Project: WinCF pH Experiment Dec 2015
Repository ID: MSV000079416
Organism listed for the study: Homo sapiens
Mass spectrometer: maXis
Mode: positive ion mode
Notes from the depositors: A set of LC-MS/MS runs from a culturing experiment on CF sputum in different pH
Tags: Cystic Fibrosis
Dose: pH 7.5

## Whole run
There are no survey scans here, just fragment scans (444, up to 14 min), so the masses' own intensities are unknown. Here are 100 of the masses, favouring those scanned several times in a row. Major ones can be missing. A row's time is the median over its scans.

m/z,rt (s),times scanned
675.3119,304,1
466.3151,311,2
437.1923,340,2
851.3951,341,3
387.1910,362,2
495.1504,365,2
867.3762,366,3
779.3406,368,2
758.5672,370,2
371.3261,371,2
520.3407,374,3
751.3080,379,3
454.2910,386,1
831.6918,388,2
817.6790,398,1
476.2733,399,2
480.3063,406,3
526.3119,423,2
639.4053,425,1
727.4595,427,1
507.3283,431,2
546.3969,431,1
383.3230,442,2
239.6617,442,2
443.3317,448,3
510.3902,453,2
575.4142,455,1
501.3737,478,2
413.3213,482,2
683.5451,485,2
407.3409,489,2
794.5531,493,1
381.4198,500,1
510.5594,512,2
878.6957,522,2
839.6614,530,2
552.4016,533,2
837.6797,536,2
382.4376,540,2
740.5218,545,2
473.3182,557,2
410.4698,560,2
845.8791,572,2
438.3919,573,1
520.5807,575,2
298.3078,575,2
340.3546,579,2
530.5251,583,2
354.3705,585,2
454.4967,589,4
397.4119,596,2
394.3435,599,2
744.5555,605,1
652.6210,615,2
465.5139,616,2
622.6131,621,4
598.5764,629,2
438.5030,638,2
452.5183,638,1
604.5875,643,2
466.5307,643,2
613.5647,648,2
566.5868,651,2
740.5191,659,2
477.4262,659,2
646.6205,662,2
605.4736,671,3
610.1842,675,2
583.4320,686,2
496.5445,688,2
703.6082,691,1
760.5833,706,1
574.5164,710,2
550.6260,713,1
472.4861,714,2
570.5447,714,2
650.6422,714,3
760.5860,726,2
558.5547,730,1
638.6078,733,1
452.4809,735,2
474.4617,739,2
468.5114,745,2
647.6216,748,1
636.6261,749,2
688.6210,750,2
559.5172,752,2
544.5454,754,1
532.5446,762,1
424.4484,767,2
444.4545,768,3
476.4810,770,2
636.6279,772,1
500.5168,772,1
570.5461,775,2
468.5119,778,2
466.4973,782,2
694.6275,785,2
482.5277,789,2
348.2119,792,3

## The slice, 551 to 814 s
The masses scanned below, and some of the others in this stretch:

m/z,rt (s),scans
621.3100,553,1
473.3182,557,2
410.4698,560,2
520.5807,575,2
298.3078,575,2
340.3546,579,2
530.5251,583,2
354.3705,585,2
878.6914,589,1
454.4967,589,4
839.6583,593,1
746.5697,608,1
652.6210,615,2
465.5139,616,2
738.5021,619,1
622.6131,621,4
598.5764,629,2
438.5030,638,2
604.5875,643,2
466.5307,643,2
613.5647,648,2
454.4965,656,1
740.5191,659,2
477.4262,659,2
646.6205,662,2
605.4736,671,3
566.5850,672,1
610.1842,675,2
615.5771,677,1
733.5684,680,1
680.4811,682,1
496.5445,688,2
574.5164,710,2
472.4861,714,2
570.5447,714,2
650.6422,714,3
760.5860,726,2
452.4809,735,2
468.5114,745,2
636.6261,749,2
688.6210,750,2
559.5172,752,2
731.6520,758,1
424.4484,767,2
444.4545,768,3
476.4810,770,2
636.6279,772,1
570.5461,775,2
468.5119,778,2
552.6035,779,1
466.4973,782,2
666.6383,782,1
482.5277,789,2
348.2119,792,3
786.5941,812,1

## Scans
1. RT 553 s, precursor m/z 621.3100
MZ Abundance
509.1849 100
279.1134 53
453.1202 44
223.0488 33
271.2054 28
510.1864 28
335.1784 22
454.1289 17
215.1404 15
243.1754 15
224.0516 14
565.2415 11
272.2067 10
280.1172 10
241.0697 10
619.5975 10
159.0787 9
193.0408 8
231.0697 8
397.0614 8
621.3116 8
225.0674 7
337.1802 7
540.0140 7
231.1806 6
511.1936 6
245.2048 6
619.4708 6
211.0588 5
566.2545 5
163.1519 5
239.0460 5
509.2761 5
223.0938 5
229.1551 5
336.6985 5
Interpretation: C33H51O7P2+; most likely C33H50O7P2 as [M+H]+. No structure assigned.
Structure candidates for C33H50O7P2 [M+H]+, most likely first: CC(C)(C)c1ccc(OP2OCC3(CO2)COP(=O)(Oc2ccc(C(C)(C)C)cc2C(C)(C)C)OC3)c(C(C)(C)C)c1: 0.45; none of these: 0.55
Assigned peaks: 223.0488 C4H17O6P2+; 239.0460 C11H12O4P+; 271.2054 C19H27O+; 279.1134 C15H20O3P+; 335.1784 C26H23+; 397.0614 C17H19O7P2+; 453.1202 C21H27O7P2+; 454.1289 C21H28O7P2+•; 509.1849 C25H35O7P2+; 621.3116 C33H51O7P2+ (precursor)

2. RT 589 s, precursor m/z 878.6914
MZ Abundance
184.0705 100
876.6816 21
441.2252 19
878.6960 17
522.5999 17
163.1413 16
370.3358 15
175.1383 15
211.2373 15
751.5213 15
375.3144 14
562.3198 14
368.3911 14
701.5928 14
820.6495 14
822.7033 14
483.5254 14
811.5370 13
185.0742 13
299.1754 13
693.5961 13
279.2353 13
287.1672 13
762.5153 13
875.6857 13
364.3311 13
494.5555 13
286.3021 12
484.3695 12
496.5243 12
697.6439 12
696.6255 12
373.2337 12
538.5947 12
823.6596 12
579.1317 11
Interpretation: Best ion formula, uncertain: C52H97NO7P+. A better scan would help confirm this.

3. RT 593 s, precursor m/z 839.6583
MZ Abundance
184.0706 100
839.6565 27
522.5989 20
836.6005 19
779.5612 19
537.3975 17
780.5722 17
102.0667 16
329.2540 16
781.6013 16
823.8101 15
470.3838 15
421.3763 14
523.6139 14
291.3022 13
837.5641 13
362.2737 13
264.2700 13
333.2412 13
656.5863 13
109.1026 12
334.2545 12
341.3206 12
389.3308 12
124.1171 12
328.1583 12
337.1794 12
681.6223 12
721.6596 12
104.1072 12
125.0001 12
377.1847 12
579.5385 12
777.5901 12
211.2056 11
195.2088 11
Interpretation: Best ion formula, uncertain: C48H92N2O7P+.

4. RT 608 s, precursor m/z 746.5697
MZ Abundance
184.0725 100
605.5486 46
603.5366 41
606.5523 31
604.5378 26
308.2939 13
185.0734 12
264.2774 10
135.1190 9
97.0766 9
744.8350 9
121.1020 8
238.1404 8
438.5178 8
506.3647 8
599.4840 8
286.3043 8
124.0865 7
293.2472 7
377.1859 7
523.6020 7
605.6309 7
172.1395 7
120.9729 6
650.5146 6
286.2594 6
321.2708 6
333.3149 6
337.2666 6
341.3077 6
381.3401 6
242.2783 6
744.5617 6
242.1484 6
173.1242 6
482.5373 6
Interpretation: Best ion formula, uncertain: C41H81NO8P+. Class: Glycerophospholipids.
Assigned peaks: 293.2472 C19H33O2+; 308.2939 C20H38NO+; 333.3149 C23H41O+; 603.5366 C39H71O4+; 604.5378 C35H75NO4P+; 605.5486 C39H73O4+; 606.5523 C35H77NO4P+

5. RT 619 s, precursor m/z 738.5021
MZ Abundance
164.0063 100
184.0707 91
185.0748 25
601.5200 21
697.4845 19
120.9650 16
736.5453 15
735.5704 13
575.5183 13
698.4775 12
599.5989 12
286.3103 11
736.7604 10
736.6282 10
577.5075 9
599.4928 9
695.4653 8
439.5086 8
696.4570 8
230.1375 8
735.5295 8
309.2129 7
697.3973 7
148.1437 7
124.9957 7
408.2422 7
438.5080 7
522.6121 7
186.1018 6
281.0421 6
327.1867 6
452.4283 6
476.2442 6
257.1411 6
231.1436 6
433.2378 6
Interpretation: Best ion formula, uncertain: C39H74NNaO8P+. Class: Glycerophospholipids. Another ion of the same compound would help confirm this.
Assigned peaks: 164.0063 C6H5NaO4+•; 230.1375 C11H20NO4+; 286.3103 C18H40NO+; 696.4570 C36H68NNaO8P+ loss of C3H6

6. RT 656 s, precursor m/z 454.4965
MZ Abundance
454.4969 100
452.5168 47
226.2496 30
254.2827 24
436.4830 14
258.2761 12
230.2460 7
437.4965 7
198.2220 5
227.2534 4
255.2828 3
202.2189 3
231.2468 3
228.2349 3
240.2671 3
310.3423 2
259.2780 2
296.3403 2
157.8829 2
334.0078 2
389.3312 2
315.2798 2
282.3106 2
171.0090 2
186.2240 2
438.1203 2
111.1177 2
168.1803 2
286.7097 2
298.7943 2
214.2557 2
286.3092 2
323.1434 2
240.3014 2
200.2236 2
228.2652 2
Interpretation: Ion formula C30H64NO+; adduct and structure open. A better scan would help confirm this.

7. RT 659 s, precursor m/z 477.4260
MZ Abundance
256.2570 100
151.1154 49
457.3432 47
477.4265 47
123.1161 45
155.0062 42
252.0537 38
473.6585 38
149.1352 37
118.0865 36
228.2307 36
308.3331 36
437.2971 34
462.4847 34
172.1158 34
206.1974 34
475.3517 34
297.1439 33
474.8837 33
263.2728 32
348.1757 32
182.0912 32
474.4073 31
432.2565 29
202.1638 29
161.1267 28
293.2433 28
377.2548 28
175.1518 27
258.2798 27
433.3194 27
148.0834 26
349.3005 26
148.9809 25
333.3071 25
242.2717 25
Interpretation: Low-mass fragments fit 123.1161 C9H15+, 118.0865 C5H12NO2+.

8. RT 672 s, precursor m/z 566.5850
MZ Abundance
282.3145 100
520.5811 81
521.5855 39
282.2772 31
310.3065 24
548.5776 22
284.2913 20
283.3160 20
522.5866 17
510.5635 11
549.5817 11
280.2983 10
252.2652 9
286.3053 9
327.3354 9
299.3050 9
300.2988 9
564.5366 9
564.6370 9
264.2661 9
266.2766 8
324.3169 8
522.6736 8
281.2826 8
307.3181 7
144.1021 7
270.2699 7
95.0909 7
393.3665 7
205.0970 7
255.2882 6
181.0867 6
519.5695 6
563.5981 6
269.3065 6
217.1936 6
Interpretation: C37H76NO2+; most likely C37H75NO2 as [M+H]+. No structure assigned.
Structure candidates for C37H75NO2 [M+H]+, most likely first: CCCCCCCCCCCCCCCCCCNC(CCCCCCCCCCCCCCCCC)C(=O)O (in silico): 0.12; CCCCCCCCCCCCCCCCCCC(NCCCCCCCCCCCCCCCCC)C(=O)O (in silico): 0.07; none of these: 0.81
Assigned peaks: 144.1021 C7H14NO2+; 217.1936 C16H25+; 264.2661 C18H34N+; 280.2983 C19H38N+; 281.2826 C19H37O+; 282.2772 C18H36NO+; 282.3145 C19H40N+; 520.5811 C36H74N+ loss of CH2O2; 548.5776 C37H74NO+ loss of H2O

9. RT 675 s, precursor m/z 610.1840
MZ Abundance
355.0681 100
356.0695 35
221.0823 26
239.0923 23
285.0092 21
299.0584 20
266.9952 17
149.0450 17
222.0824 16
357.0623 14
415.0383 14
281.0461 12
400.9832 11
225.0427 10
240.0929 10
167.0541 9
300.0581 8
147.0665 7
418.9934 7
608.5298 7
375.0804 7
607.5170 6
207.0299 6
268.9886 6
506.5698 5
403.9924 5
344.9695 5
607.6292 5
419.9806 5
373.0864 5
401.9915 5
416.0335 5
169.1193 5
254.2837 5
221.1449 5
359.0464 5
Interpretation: Likely siloxane background ion. A better scan would help confirm this.

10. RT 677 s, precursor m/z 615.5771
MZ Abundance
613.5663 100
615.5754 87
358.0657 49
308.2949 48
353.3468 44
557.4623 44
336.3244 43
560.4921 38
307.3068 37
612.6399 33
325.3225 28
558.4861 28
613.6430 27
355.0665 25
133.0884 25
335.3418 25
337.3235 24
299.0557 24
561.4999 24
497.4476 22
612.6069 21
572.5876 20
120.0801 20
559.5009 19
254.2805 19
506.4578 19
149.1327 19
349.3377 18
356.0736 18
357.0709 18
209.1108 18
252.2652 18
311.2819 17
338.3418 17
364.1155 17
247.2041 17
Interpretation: Low-mass fragments fit 149.1327 C11H17+, 120.0801 C8H10N+. Possible markers: 120.0801 (phenylalanine immonium).

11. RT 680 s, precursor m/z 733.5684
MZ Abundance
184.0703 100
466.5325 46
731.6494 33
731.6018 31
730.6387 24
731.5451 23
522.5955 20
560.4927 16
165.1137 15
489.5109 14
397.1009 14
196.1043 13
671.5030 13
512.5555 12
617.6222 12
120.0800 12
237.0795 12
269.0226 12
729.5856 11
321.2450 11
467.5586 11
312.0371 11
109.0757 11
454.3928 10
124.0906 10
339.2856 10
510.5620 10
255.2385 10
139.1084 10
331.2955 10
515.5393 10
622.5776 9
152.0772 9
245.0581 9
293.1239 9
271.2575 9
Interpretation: Low-mass fragments fit 120.0800 C8H10N+, 109.0757 C6H9N2+.

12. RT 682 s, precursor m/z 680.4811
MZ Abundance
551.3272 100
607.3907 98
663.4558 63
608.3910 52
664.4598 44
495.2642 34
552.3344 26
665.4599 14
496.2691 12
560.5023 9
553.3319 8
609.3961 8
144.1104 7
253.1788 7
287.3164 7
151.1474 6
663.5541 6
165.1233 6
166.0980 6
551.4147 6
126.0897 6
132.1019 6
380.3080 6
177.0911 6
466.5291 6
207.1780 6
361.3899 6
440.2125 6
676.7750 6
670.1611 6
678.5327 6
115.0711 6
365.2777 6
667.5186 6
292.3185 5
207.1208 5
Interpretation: Likely Tris(2,4-di-tert-butylphenyl)phosphate, CC(C)(C)c1ccc(OP(=O)(Oc2ccc(C(C)(C)C)cc2C(C)(C)C)Oc2ccc(C(C)(C)C)cc2C(C)(C)C)c(C(C)(C)C)c1 (C42H63O4P, [M+NH4]+). Class: Organic phosphoric acids and derivatives.
Structure candidates for C42H63O4P [M+NH4]+, most likely first: Tris(2,4-di-tert-butylphenyl)phosphate, CC(C)(C)c1ccc(OP(=O)(Oc2ccc(C(C)(C)C)cc2C(C)(C)C)Oc2ccc(C(C)(C)C)cc2C(C)(C)C)c(C(C)(C)C)c1: 0.77; none of these: 0.23
Assigned peaks: 151.1474 C11H19+; 365.2777 C19H42O4P+; 495.2642 C30H40O4P+; 551.3272 C34H48O4P+; 552.3344 C34H49O4P+•; 607.3907 C38H56O4P+ loss of C4H11N; 663.4558 C42H64O4P+ loss of NH3; 664.4598 C42H65O4P+•

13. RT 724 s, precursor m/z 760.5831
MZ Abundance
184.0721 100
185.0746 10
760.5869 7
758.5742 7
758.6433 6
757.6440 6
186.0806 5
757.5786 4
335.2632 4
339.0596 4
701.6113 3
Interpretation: Lipid PC 34:1 (C42H82NO8P, [M+H]+); chains and positions are not fixed.

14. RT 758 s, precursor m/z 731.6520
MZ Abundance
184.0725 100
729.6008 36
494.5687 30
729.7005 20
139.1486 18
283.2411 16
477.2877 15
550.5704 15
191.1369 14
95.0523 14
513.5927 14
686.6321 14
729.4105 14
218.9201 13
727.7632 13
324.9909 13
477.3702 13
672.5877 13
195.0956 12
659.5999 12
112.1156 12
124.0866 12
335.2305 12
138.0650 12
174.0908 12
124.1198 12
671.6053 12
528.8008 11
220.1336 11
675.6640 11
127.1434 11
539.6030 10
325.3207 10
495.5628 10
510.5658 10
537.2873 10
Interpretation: Precursor loses CH3NO to 686.6321. Low-mass fragments fit 139.1486 C10H19+.

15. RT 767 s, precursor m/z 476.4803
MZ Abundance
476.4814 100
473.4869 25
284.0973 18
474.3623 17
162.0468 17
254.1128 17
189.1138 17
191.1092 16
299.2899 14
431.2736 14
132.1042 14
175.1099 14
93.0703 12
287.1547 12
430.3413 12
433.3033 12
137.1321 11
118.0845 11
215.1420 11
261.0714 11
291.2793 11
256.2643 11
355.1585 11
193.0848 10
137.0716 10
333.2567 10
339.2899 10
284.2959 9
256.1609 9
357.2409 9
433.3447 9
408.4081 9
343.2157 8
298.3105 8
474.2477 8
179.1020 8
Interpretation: Low-mass fragments fit 137.1321 C10H17+, 93.0703 C7H9+.

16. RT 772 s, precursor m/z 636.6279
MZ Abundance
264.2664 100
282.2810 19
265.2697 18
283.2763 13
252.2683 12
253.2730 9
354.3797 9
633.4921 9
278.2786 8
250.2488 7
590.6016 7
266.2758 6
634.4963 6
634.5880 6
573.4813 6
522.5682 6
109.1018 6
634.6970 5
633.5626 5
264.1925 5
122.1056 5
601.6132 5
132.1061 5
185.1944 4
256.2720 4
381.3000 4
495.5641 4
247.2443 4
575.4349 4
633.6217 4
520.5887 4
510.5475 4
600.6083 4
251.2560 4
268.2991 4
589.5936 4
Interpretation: Likely the lipid Cer 41:1;O2 (C41H81NO3, [M+H]+).
Assigned peaks: 109.1018 C8H13+; 252.2683 C17H34N+; 264.2664 C18H34N+; 600.6083 C41H78NO+ loss of 2 H2O

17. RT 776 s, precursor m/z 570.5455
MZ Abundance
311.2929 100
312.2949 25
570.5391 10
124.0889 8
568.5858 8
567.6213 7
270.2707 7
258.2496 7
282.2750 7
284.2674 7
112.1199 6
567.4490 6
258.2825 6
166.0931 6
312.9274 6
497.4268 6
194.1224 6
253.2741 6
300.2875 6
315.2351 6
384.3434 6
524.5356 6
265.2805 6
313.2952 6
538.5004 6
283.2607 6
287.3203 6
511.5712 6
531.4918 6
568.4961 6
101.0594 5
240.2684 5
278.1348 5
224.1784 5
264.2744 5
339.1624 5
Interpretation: Candidate ion formulas, none certain: C35H72NO4+ 0.22.

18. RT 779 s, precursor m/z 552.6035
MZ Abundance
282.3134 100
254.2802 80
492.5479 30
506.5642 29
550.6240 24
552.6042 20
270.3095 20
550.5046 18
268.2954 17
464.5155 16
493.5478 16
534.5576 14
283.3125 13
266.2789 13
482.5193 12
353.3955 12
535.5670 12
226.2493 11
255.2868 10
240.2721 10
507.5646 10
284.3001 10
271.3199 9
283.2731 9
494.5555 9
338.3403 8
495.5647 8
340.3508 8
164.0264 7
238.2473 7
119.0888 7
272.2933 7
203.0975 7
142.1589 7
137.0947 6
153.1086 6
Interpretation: Best ion formula, uncertain: C37H78NO+. Some main peaks are unassigned, so the spectrum may be mixed.

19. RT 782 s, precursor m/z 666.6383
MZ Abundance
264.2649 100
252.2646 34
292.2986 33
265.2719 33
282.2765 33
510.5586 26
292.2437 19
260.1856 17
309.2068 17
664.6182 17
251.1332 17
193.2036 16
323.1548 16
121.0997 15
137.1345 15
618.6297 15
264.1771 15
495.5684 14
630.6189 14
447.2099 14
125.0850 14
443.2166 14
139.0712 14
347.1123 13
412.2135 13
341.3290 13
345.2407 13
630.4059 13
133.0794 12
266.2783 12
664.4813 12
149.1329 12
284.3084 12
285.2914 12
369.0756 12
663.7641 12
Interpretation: Best ion formula, uncertain: C42H84NO4+. A better scan would help confirm this. Some main peaks are unassigned, so the spectrum may be mixed.

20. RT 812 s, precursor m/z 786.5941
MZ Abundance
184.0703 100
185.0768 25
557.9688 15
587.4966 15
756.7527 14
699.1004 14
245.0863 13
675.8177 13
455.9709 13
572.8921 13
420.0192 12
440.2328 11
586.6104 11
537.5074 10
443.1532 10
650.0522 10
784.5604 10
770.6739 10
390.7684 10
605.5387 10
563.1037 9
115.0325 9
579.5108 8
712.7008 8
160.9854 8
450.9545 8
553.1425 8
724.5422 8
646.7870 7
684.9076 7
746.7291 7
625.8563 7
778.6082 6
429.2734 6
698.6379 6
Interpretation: Best ion formula, uncertain: C44H85NO8P+.

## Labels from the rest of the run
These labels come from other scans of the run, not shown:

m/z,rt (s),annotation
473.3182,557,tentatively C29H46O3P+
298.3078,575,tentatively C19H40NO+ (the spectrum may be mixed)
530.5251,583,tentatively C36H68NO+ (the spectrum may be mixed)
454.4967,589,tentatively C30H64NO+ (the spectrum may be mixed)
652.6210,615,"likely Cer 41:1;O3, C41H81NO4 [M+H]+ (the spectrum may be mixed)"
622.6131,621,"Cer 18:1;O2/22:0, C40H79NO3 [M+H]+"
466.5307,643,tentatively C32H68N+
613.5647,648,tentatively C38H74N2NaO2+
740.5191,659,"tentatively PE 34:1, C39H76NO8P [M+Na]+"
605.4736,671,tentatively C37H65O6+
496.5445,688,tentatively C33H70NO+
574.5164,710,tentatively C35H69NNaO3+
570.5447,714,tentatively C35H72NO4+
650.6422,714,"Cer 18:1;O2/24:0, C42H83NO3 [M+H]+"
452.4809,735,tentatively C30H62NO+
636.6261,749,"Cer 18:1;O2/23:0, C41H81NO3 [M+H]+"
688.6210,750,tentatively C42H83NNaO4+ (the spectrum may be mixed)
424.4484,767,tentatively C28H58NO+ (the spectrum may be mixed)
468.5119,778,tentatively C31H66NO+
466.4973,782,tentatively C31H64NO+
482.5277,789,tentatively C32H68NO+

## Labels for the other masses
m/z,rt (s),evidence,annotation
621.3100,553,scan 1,probably C33H50O7P2 [M+H]+
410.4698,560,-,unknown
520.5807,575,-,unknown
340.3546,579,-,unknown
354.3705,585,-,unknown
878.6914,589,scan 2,tentatively C52H97NO7P+
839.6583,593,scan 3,tentatively C48H92N2O7P+
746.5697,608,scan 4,tentatively C41H81NO8P+
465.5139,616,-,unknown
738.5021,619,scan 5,tentatively C39H74NNaO8P+
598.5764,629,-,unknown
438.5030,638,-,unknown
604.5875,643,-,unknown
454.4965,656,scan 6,probably C30H64NO+
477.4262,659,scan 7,unknown
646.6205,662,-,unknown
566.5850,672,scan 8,probably C37H75NO2 [M+H]+
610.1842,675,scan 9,probably a siloxane background ion
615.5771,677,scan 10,unknown
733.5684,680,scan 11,unknown
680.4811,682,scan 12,"likely Tris(2,4-di-tert-butylphenyl)phosphate, C42H63O4P [M+NH4]+, usually a lab contaminant"
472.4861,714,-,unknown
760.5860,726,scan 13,"PC 34:1, C42H82NO8P [M+H]+"
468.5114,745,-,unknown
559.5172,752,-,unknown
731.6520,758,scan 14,unknown
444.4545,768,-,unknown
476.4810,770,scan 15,unknown
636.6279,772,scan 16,"likely Cer 41:1;O2, C41H81NO3 [M+H]+"
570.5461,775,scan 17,unknown
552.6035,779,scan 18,tentatively C37H78NO+ (the spectrum may be mixed)
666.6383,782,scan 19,tentatively C42H84NO4+ (the spectrum may be mixed)
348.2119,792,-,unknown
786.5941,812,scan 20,tentatively C44H85NO8P+